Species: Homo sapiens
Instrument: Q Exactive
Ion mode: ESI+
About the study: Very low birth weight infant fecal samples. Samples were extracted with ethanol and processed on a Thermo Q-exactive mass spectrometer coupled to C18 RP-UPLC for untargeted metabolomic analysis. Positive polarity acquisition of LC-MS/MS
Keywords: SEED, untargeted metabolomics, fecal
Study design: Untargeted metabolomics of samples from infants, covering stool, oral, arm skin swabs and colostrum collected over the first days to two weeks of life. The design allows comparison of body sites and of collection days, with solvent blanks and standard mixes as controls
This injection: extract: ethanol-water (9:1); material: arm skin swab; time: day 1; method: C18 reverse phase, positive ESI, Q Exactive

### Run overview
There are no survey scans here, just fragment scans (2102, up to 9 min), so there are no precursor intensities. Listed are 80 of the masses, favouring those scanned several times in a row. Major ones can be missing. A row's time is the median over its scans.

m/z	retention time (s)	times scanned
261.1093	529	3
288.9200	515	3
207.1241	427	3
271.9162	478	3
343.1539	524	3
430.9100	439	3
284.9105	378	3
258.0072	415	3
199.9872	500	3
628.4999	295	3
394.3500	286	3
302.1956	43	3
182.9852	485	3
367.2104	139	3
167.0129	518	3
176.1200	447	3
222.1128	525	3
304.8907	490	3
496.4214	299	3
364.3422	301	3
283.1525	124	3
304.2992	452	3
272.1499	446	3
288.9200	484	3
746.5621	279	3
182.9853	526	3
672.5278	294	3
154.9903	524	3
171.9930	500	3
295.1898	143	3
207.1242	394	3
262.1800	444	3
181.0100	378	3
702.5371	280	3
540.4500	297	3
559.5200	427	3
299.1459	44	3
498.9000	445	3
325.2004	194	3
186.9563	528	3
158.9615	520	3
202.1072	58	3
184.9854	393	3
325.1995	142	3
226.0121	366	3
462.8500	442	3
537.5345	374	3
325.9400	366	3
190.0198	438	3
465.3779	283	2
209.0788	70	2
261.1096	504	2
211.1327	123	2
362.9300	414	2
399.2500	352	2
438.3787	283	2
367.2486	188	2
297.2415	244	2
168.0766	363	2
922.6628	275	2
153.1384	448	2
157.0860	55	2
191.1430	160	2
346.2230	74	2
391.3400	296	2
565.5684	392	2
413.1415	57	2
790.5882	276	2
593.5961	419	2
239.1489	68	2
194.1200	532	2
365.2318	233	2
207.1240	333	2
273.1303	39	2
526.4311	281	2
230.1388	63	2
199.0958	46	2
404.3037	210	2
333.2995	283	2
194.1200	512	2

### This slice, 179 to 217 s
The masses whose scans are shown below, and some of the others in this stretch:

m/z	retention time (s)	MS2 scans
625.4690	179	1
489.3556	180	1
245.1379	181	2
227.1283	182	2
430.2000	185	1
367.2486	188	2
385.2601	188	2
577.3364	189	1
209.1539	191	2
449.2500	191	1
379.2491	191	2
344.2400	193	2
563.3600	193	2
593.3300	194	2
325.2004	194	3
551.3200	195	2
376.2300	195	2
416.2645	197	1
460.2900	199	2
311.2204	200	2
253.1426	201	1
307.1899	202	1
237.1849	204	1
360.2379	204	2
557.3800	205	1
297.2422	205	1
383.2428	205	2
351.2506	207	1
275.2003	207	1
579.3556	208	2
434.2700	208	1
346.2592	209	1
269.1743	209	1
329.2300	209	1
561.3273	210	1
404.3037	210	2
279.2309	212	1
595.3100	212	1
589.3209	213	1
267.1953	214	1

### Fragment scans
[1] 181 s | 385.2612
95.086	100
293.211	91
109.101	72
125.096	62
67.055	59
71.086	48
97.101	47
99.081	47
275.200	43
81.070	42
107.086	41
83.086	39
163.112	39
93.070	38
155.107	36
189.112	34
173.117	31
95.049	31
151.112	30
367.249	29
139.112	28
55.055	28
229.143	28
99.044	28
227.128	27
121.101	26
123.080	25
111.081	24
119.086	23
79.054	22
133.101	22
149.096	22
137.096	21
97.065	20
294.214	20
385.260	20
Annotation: Best ion formula, uncertain: C21H37O6+.
Peaks: 385.260: precursor; 367.249: C21H35O5+ (loss of H2O); 293.211: C18H29O3+ (loss of C3H8O3); 275.200: C18H27O2+; 229.143: C12H21O4+ (loss of C9H16O2); 227.128: C12H19O4+ (loss of C9H18O2); 189.112: C9H17O4+ (loss of C12H20O2); 173.117: C9H17O3+; 163.112: C11H15O+; 155.107: C9H15O2+; 151.112: C10H15O+; 149.096: C10H13O+; 139.112: C9H15O+; 137.096: C9H13O+; 133.101: C10H13+; 119.086: C9H11+; 111.081: C7H11O+; 109.101: C8H13+; 107.086: C8H11+; 99.081: C6H11O+; 99.044: C5H7O2+; 97.101: C7H13+; 97.065: C6H9O+; 95.086: C7H11+; 95.049: C6H7O+; 93.070: C7H9+; 83.086: C6H11+; 81.070: C6H9+; 79.054: C6H7+; 71.086: C5H11+; 67.055: C5H7+; 55.055: C4H7+

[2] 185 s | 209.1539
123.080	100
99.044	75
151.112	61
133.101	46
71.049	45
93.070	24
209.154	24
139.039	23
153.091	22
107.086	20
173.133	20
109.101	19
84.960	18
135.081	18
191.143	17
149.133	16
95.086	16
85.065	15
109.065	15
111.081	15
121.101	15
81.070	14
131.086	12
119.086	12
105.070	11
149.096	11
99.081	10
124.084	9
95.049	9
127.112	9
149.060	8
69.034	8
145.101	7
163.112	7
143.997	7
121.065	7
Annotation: Ion C13H21O2+, likely [M+H]+ of C13H20O2; structure open.
Structure candidates for C13H20O2 [M+H]+, most likely first: CC(=O)C=CC12OC1(C)CCCC2(C)C 0.11; 3,5,5-trimethyl-4-(3-oxobutyl)cyclohex-2-en-1-one, CC(=O)CCC1C(C)=CC(=O)CC1(C)C 0.09; none of these 0.80
Peaks: 209.154: precursor; 191.143: C13H19O+ (loss of H2O); 173.133: C13H17+ (loss of 2 H2O); 163.112: C11H15O+ (loss of C2H6O); 153.091: C9H13O2+ (loss of C4H8); 151.112: C10H15O+ (loss of C3H6O); 149.133: C11H17+ (loss of C2H4O2); 149.096: C10H13O+ (loss of C3H8O); 145.101: C11H13+; 135.081: C9H11O+ (loss of C4H10O); 133.101: C10H13+ (loss of C3H8O2); 131.086: C10H11+; 127.112: C8H15O+ (loss of C5H6O); 121.065: C8H9O+ (loss of C5H12O); 119.086: C9H11+ (loss of C4H10O2); 111.081: C7H11O+ (loss of C6H10O); 109.101: C8H13+ (loss of C5H8O2); 109.065: C7H9O+ (loss of C6H12O); 107.086: C8H11+ (loss of C5H10O2); 105.070: C8H9+ (loss of C5H12O2); 99.081: C6H11O+ (loss of C7H10O); 99.044: C5H7O2+ (loss of C8H14); 95.086: C7H11+ (loss of C6H10O2); 95.049: C6H7O+ (loss of C7H14O); 93.070: C7H9+ (loss of C6H12O2); 85.065: C5H9O+ (loss of C8H12O); 81.070: C6H9+ (loss of C7H12O2); 71.049: C4H7O+ (loss of C9H14O); 69.034: C4H5O+ (loss of C9H16O)

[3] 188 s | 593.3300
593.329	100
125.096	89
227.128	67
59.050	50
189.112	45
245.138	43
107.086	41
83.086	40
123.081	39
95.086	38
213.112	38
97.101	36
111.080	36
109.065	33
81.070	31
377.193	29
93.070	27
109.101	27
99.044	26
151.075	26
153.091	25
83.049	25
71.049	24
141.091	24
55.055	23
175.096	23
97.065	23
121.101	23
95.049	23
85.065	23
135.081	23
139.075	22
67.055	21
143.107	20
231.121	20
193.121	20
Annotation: Ion C30H50NaO10+, likely [M+Na]+ of C30H50O10; structure open. Another ion of the same compound would help confirm this.
Peaks: 593.329: precursor; 377.193: C19H30NaO6+; 245.138: C12H21O5+; 231.121: C9H20NaO5+; 227.128: C12H19O4+; 213.112: C11H17O4+; 189.112: C9H17O4+; 175.096: C8H15O4+; 153.091: C9H13O2+; 151.075: C9H11O2+; 143.107: C8H15O2+; 141.091: C8H13O2+; 139.075: C8H11O2+; 135.081: C9H11O+; 111.080: C7H11O+; 109.101: C8H13+; 109.065: C7H9O+; 107.086: C8H11+; 99.044: C5H7O2+; 97.101: C7H13+; 97.065: C6H9O+; 95.086: C7H11+; 95.049: C6H7O+; 93.070: C7H9+; 85.065: C5H9O+; 83.086: C6H11+; 83.049: C5H7O+; 81.070: C6H9+; 71.049: C4H7O+; 67.055: C5H7+; 59.050: C3H7O+; 55.055: C4H7+

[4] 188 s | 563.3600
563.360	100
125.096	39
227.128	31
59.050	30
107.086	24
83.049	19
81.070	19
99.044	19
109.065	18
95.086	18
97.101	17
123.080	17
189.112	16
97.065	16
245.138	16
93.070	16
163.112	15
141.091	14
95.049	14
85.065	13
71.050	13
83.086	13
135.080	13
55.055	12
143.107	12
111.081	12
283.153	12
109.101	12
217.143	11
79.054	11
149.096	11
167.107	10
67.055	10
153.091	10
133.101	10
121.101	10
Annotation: Small ions: 133.101 C10H13+, 109.101 C8H13+, 107.086 C8H11+, 97.101 C7H13+, 95.086 C7H11+, 93.070 C7H9+, 83.086 C6H11+, 81.070 C6H9+, 79.054 C6H7+, 67.055 C5H7+, 59.050 C3H7O+, 55.055 C4H7+. Candidate ion formulas, none certain: C32H51O8+ 0.21. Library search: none.

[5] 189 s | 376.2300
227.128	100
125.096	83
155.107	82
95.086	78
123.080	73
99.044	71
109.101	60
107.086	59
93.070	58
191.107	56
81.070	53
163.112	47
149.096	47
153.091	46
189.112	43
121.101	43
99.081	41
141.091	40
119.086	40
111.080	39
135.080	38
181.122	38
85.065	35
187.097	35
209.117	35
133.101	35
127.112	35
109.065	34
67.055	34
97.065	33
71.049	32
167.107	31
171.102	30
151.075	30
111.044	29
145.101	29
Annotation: Best ion formula, uncertain: C18H34NO7+. This scan alone may not settle the call.
Peaks: 227.128: C12H19O4+ (loss of C6H15NO3); 191.107: C12H15O2+; 189.112: C9H17O4+ (loss of C9H17NO3); 187.097: C9H15O4+ (loss of C9H19NO3); 181.122: C11H17O2+ (loss of C7H17NO5); 171.102: C9H15O3+; 167.107: C10H15O2+; 163.112: C11H15O+; 155.107: C9H15O2+; 153.091: C9H13O2+; 151.075: C9H11O2+; 149.096: C10H13O+; 145.101: C11H13+; 141.091: C8H13O2+; 135.080: C9H11O+; 133.101: C10H13+; 127.112: C8H15O+; 119.086: C9H11+; 111.080: C7H11O+; 111.044: C6H7O2+; 109.101: C8H13+; 109.065: C7H9O+; 107.086: C8H11+; 99.081: C6H11O+; 99.044: C5H7O2+; 97.065: C6H9O+; 95.086: C7H11+; 93.070: C7H9+; 85.065: C5H9O+; 81.070: C6H9+; 71.049: C4H7O+; 67.055: C5H7+

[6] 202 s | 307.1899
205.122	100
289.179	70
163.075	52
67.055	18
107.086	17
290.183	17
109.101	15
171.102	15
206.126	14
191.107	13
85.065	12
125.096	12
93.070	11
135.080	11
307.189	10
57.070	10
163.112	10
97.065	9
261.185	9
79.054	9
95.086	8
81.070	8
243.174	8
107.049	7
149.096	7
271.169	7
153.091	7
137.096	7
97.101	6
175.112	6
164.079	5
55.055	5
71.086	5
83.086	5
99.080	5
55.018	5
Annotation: Composition C18H27O4+; not identified further.
Peaks: 307.189: precursor; 289.179: C18H25O3+ (loss of H2O); 271.169: C18H23O2+ (loss of 2 H2O); 261.185: C17H25O2+ (loss of CH2O2); 243.174: C17H23O+ (loss of CH2O2 + H2O); 205.122: C13H17O2+ (loss of C5H10O2); 191.107: C12H15O2+ (loss of C6H12O2); 175.112: C12H15O+ (loss of C6H12O3); 171.102: C9H15O3+ (loss of C9H12O); 163.112: C11H15O+ (loss of C7H12O3); 163.075: C10H11O2+ (loss of C8H16O2); 153.091: C9H13O2+ (loss of C9H14O2); 149.096: C10H13O+ (loss of C8H14O3); 137.096: C9H13O+ (loss of C9H14O3); 135.080: C9H11O+ (loss of C9H16O3); 109.101: C8H13+ (loss of C10H14O4); 107.086: C8H11+; 107.049: C7H7O+; 99.080: C6H11O+; 97.101: C7H13+; 97.065: C6H9O+; 95.086: C7H11+; 93.070: C7H9+; 85.065: C5H9O+; 83.086: C6H11+; 81.070: C6H9+; 79.054: C6H7+; 71.086: C5H11+; 67.055: C5H7+; 57.070: C4H9+; 55.055: C4H7+; 55.018: C3H3O+

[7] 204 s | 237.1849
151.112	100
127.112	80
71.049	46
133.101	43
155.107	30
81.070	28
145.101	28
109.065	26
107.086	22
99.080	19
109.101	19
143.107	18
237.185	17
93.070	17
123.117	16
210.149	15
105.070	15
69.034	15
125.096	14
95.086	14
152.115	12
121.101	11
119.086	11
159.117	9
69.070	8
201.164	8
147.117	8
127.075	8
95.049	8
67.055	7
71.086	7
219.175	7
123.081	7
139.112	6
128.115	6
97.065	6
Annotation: Composition C15H25O2+; not identified further.
Peaks: 237.185: precursor; 219.175: C15H23O+ (loss of H2O); 201.164: C15H21+ (loss of 2 H2O); 159.117: C12H15+; 155.107: C9H15O2+ (loss of C6H10); 151.112: C10H15O+ (loss of C5H10O); 147.117: C11H15+ (loss of C4H10O2); 143.107: C8H15O2+ (loss of C7H10); 139.112: C9H15O+ (loss of C6H10O); 133.101: C10H13+ (loss of C5H12O2); 127.112: C8H15O+ (loss of C7H10O); 127.075: C7H11O2+ (loss of C8H14); 123.117: C9H15+ (loss of C6H10O2); 119.086: C9H11+ (loss of C6H14O2); 109.101: C8H13+ (loss of C7H12O2); 109.065: C7H9O+ (loss of C8H16O); 107.086: C8H11+ (loss of C7H14O2); 105.070: C8H9+ (loss of C7H16O2); 99.080: C6H11O+ (loss of C9H14O); 97.065: C6H9O+ (loss of C9H16O); 95.086: C7H11+ (loss of C8H14O2); 95.049: C6H7O+ (loss of C9H18O); 93.070: C7H9+ (loss of C8H16O2); 81.070: C6H9+ (loss of C9H16O2); 71.086: C5H11+ (loss of C10H14O2); 71.049: C4H7O+ (loss of C11H18O); 69.070: C5H9+ (loss of C10H16O2); 69.034: C4H5O+ (loss of C11H20O); 67.055: C5H7+ (loss of C10H18O2)

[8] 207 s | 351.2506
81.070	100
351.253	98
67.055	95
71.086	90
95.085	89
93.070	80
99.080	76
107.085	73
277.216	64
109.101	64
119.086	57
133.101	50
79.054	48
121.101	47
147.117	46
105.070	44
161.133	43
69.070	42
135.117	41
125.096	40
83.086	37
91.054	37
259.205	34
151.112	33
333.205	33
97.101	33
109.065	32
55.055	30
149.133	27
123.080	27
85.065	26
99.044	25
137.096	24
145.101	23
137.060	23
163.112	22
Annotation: Best ion formula, uncertain: C21H35O4+.
Peaks: 351.253: precursor; 277.216: C18H29O2+ (loss of C3H6O2); 259.205: C18H27O+ (loss of C3H8O3); 163.112: C11H15O+ (loss of C10H20O3); 161.133: C12H17+ (loss of C9H18O4); 151.112: C10H15O+; 149.133: C11H17+; 147.117: C11H15+; 145.101: C11H13+; 137.096: C9H13O+; 137.060: C8H9O2+; 135.117: C10H15+; 133.101: C10H13+; 119.086: C9H11+; 109.101: C8H13+; 109.065: C7H9O+; 107.085: C8H11+; 105.070: C8H9+; 99.080: C6H11O+; 99.044: C5H7O2+; 97.101: C7H13+; 95.085: C7H11+; 93.070: C7H9+; 91.054: C7H7+; 85.065: C5H9O+; 83.086: C6H11+; 81.070: C6H9+; 79.054: C6H7+; 71.086: C5H11+; 69.070: C5H9+; 67.055: C5H7+; 55.055: C4H7+

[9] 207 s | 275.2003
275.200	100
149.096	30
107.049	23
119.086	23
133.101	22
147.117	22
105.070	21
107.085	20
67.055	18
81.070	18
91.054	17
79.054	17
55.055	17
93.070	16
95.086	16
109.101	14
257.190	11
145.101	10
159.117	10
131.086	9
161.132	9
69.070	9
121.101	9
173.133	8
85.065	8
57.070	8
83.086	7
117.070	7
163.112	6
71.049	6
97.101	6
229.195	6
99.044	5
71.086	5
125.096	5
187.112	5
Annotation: Composition C18H27O2+; not identified further. May be an in-source fragment.
Peaks: 275.200: precursor; 257.190: C18H25O+ (loss of H2O); 229.195: C17H25+ (loss of CH2O2); 187.112: C13H15O+ (loss of C5H12O); 173.133: C13H17+ (loss of C5H10O2); 163.112: C11H15O+ (loss of C7H12O); 161.132: C12H17+ (loss of C6H10O2); 159.117: C12H15+ (loss of C6H12O2); 149.096: C10H13O+ (loss of C8H14O); 147.117: C11H15+ (loss of C7H12O2); 145.101: C11H13+ (loss of C7H14O2); 133.101: C10H13+ (loss of C8H14O2); 131.086: C10H11+ (loss of C8H16O2); 119.086: C9H11+ (loss of C9H16O2); 117.070: C9H9+ (loss of C9H18O2); 109.101: C8H13+ (loss of C10H14O2); 107.085: C8H11+ (loss of C10H16O2); 107.049: C7H7O+ (loss of C11H20O); 105.070: C8H9+ (loss of C10H18O2); 99.044: C5H7O2+ (loss of C13H20); 97.101: C7H13+ (loss of C11H14O2); 95.086: C7H11+ (loss of C11H16O2); 93.070: C7H9+ (loss of C11H18O2); 91.054: C7H7+ (loss of C11H20O2); 85.065: C5H9O+ (loss of C13H18O); 83.086: C6H11+ (loss of C12H16O2); 81.070: C6H9+ (loss of C12H18O2); 79.054: C6H7+ (loss of C12H20O2); 71.086: C5H11+; 71.049: C4H7O+; 69.070: C5H9+; 67.055: C5H7+; 57.070: C4H9+; 55.055: C4H7+

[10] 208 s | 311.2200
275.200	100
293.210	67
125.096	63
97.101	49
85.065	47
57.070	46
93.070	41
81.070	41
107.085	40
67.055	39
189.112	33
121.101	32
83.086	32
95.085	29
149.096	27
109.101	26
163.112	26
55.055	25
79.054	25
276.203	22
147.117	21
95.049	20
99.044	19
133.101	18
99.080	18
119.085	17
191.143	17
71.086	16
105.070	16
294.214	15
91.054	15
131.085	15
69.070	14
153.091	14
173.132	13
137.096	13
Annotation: Composition C18H31O4+; not identified further. Class: Fatty Acyls.
Peaks: 293.210: C18H29O3+ (loss of H2O); 275.200: C18H27O2+ (loss of 2 H2O); 191.143: C13H19O+ (loss of C5H12O3); 189.112: C9H17O4+ (loss of C9H14); 163.112: C11H15O+ (loss of C7H16O3); 153.091: C9H13O2+ (loss of C9H18O2); 149.096: C10H13O+ (loss of C8H18O3); 147.117: C11H15+ (loss of C7H16O4); 137.096: C9H13O+ (loss of C9H18O3); 133.101: C10H13+ (loss of C8H18O4); 131.085: C10H11+; 119.085: C9H11+ (loss of C9H20O4); 109.101: C8H13+; 107.085: C8H11+; 105.070: C8H9+; 99.080: C6H11O+; 99.044: C5H7O2+; 97.101: C7H13+; 95.085: C7H11+; 95.049: C6H7O+; 93.070: C7H9+; 91.054: C7H7+; 85.065: C5H9O+; 83.086: C6H11+; 81.070: C6H9+; 79.054: C6H7+; 71.086: C5H11+; 69.070: C5H9+; 67.055: C5H7+; 57.070: C4H9+; 55.055: C4H7+

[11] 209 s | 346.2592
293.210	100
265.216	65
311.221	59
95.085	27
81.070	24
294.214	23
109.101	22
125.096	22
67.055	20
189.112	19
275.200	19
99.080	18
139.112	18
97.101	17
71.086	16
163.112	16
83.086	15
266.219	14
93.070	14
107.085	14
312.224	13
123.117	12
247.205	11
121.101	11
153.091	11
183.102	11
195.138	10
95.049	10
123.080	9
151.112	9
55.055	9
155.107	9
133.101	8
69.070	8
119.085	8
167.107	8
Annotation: Ion C18H36NO5+, likely [M+NH4]+ of C18H32O5; structure open.
Peaks: 311.221: C18H31O4+ (loss of H2O + NH3); 293.210: C18H29O3+ (loss of 2 H2O + NH3); 275.200: C18H27O2+; 265.216: C17H29O2+; 247.205: C17H27O+; 189.112: C9H17O4+ (loss of C9H19NO); 183.102: C10H15O3+; 167.107: C10H15O2+; 163.112: C11H15O+; 155.107: C9H15O2+ (loss of C9H21NO3); 153.091: C9H13O2+; 151.112: C10H15O+; 139.112: C9H15O+; 133.101: C10H13+; 123.117: C9H15+; 119.085: C9H11+; 109.101: C8H13+; 107.085: C8H11+; 99.080: C6H11O+; 97.101: C7H13+; 95.085: C7H11+; 95.049: C6H7O+; 93.070: C7H9+; 83.086: C6H11+; 81.070: C6H9+; 71.086: C5H11+; 69.070: C5H9+; 67.055: C5H7+; 55.055: C4H7+

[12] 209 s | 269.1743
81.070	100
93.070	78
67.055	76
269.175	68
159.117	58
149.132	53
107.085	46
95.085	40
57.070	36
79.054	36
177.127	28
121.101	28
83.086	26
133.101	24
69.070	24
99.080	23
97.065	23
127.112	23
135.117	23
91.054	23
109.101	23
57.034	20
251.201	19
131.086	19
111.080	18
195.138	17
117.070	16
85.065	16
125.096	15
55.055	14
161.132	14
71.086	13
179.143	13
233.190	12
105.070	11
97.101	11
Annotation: Level 3: related to the [M+H-H2O]+ ion of Dodecanedioic acid, O=C(O)CCCCCCCCCCC(=O)O, with +C3H4O (+56.0262 Da). (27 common, 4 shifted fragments) That gives C15H25O4+. The scaffold is a hypothesis.
Peaks: 269.175: precursor; 179.143: C12H19O+ (loss of C3H6O3); 177.127: C12H17O+ (loss of C3H8O3); 159.117: C12H15+; 149.132: C11H17+ (loss of C4H8O4); 135.117: C10H15+ (loss of C5H10O4); 133.101: C10H13+ (loss of C5H12O4); 131.086: C10H11+; 127.112: C8H15O+ (loss of C7H10O3); 117.070: C9H9+; 111.080: C7H11O+ (loss of C8H14O3); 109.101: C8H13+ (loss of C7H12O4); 107.085: C8H11+ (loss of C7H14O4); 105.070: C8H9+ (loss of C7H16O4); 99.080: C6H11O+ (loss of C9H14O3); 97.101: C7H13+ (loss of C8H12O4); 97.065: C6H9O+ (loss of C9H16O3); 95.085: C7H11+ (loss of C8H14O4); 93.070: C7H9+ (loss of C8H16O4); 91.054: C7H7+ (loss of C8H18O4); 85.065: C5H9O+ (loss of C10H16O3); 83.086: C6H11+ (loss of C9H14O4); 81.070: C6H9+ (loss of C9H16O4); 79.054: C6H7+ (loss of C9H18O4); 71.086: C5H11+ (loss of C10H14O4); 69.070: C5H9+; 67.055: C5H7+; 57.070: C4H9+; 57.034: C3H5O+; 55.055: C4H7+

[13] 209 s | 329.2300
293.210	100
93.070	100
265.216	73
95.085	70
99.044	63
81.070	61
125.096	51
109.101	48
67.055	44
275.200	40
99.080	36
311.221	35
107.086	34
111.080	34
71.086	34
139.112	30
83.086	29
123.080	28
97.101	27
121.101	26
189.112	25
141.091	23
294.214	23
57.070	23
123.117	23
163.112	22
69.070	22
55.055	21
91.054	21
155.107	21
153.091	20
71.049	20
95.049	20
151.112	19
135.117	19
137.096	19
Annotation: Ion C18H33O5+, likely [M+H]+ of C18H32O5; structure open.
Peaks: 311.221: C18H31O4+ (loss of H2O); 293.210: C18H29O3+ (loss of 2 H2O); 275.200: C18H27O2+ (loss of 3 H2O); 265.216: C17H29O2+ (loss of CH2O2 + H2O); 189.112: C9H17O4+ (loss of C9H16O); 163.112: C11H15O+; 155.107: C9H15O2+ (loss of C9H18O3); 153.091: C9H13O2+ (loss of C9H20O3); 151.112: C10H15O+ (loss of C8H18O4); 141.091: C8H13O2+ (loss of C10H20O3); 139.112: C9H15O+ (loss of C9H18O4); 137.096: C9H13O+ (loss of C9H20O4); 135.117: C10H15+ (loss of C8H18O5); 123.117: C9H15+; 111.080: C7H11O+; 109.101: C8H13+; 107.086: C8H11+; 99.080: C6H11O+; 99.044: C5H7O2+; 97.101: C7H13+; 95.085: C7H11+; 95.049: C6H7O+; 93.070: C7H9+; 91.054: C7H7+; 83.086: C6H11+; 81.070: C6H9+; 71.086: C5H11+; 71.049: C4H7O+; 69.070: C5H9+; 67.055: C5H7+; 57.070: C4H9+; 55.055: C4H7+

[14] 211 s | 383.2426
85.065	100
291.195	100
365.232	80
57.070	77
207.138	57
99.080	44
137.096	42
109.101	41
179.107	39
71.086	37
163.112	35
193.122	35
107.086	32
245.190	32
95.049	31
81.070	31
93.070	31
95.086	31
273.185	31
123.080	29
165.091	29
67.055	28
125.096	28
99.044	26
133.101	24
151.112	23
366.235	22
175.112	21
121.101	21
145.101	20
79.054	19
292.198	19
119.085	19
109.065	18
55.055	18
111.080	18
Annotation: Composition C21H35O6+; not identified further.
Peaks: 365.232: C21H33O5+ (loss of H2O); 291.195: C18H27O3+ (loss of C3H8O3); 273.185: C18H25O2+; 245.190: C17H25O+ (loss of C4H10O5); 207.138: C13H19O2+ (loss of C8H16O4); 193.122: C12H17O2+ (loss of C9H18O4); 179.107: C11H15O2+; 175.112: C12H15O+; 165.091: C10H13O2+; 163.112: C11H15O+; 151.112: C10H15O+; 145.101: C11H13+; 137.096: C9H13O+; 133.101: C10H13+; 119.085: C9H11+; 111.080: C7H11O+; 109.101: C8H13+; 109.065: C7H9O+; 107.086: C8H11+; 99.080: C6H11O+; 99.044: C5H7O2+; 95.086: C7H11+; 95.049: C6H7O+; 93.070: C7H9+; 85.065: C5H9O+; 81.070: C6H9+; 79.054: C6H7+; 71.086: C5H11+; 67.055: C5H7+; 57.070: C4H9+; 55.055: C4H7+

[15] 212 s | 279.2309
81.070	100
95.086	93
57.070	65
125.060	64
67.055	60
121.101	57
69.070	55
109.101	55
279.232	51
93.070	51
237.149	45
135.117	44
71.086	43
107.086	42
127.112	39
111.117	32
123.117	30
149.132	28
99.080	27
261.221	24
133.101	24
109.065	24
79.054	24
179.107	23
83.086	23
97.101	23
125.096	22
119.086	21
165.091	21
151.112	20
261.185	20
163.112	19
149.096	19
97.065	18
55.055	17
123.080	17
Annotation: Composition C18H31O2+; not identified further.
Peaks: 279.232: precursor; 261.221: C18H29O+ (loss of H2O); 179.107: C11H15O2+ (loss of C7H16); 165.091: C10H13O2+ (loss of C8H18); 163.112: C11H15O+ (loss of C7H16O); 151.112: C10H15O+ (loss of C8H16O); 149.132: C11H17+ (loss of C7H14O2); 149.096: C10H13O+ (loss of C8H18O); 135.117: C10H15+ (loss of C8H16O2); 133.101: C10H13+ (loss of C8H18O2); 127.112: C8H15O+ (loss of C10H16O); 125.060: C7H9O2+ (loss of C11H22); 123.117: C9H15+ (loss of C9H16O2); 119.086: C9H11+ (loss of C9H20O2); 111.117: C8H15+ (loss of C10H16O2); 109.101: C8H13+ (loss of C10H18O2); 109.065: C7H9O+ (loss of C11H22O); 107.086: C8H11+ (loss of C10H20O2); 99.080: C6H11O+ (loss of C12H20O); 97.101: C7H13+ (loss of C11H18O2); 97.065: C6H9O+ (loss of C12H22O); 95.086: C7H11+ (loss of C11H20O2); 93.070: C7H9+ (loss of C11H22O2); 83.086: C6H11+ (loss of C12H20O2); 81.070: C6H9+ (loss of C12H22O2); 79.054: C6H7+; 71.086: C5H11+; 69.070: C5H9+; 67.055: C5H7+; 57.070: C4H9+; 55.055: C4H7+

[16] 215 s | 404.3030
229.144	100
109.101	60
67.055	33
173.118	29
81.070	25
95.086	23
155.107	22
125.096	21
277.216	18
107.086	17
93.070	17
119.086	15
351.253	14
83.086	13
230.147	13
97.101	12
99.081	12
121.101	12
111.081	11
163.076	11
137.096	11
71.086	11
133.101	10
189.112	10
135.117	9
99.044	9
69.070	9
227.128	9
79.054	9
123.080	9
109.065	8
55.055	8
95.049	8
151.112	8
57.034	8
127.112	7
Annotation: Ion C21H42NO6+, likely [M+NH4]+ of C21H38O6; structure open.
Peaks: 351.253: C21H35O4+ (loss of 2 H2O + NH3); 277.216: C18H29O2+; 229.144: C12H21O4+ (loss of C9H21NO2); 189.112: C9H17O4+; 173.118: C9H17O3+; 163.076: C10H11O2+; 155.107: C9H15O2+; 151.112: C10H15O+; 137.096: C9H13O+; 135.117: C10H15+; 133.101: C10H13+; 127.112: C8H15O+; 119.086: C9H11+; 111.081: C7H11O+; 109.101: C8H13+; 109.065: C7H9O+; 107.086: C8H11+; 99.081: C6H11O+; 99.044: C5H7O2+; 97.101: C7H13+; 95.086: C7H11+; 95.049: C6H7O+; 93.070: C7H9+; 83.086: C6H11+; 81.070: C6H9+; 79.054: C6H7+; 71.086: C5H11+; 69.070: C5H9+; 67.055: C5H7+; 57.034: C3H5O+; 55.055: C4H7+

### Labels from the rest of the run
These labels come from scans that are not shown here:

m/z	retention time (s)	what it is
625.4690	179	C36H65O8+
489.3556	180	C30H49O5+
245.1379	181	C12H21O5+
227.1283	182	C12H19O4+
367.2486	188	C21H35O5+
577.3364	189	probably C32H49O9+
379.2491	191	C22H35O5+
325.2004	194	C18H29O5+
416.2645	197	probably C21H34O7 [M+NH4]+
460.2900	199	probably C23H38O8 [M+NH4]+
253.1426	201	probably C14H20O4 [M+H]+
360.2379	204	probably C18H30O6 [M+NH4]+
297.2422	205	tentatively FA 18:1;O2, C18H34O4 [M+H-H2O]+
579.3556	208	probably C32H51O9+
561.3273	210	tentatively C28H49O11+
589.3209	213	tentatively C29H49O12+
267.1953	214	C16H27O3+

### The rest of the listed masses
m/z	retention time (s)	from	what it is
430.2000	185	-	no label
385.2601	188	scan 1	tentatively C21H37O6+
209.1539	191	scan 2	probably C13H20O2 [M+H]+
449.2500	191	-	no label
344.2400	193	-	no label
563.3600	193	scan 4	no label
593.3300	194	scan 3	probably C30H50O10 [M+Na]+
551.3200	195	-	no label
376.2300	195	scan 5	tentatively C18H34NO7+
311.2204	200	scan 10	C18H31O4+
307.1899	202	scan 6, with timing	probably [M+H-2H2O]+ of the molecule that gives 360.2379 (C18H30O6)
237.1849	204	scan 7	C15H25O2+
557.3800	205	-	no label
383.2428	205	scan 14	C21H35O6+
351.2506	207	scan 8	tentatively C21H35O4+
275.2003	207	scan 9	C18H27O2+
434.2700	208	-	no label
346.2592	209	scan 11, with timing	probably [M+NH4]+ of the molecule that gives 329.2300 (C18H32O5)
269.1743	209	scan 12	C15H25O4+
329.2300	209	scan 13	probably C18H32O5 [M+H]+
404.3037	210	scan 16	probably C21H38O6 [M+NH4]+
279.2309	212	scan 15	C18H31O2+
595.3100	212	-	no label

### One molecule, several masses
- At 204 s, 2 masses probably come from one molecule, C18H30O6: 360.2379 [M+NH4]+ and 307.1899 [M+H-2H2O]+.
- At 209 s, 2 masses probably come from one molecule, C18H32O5: 329.2300 [M+H]+ and 346.2592 [M+NH4]+.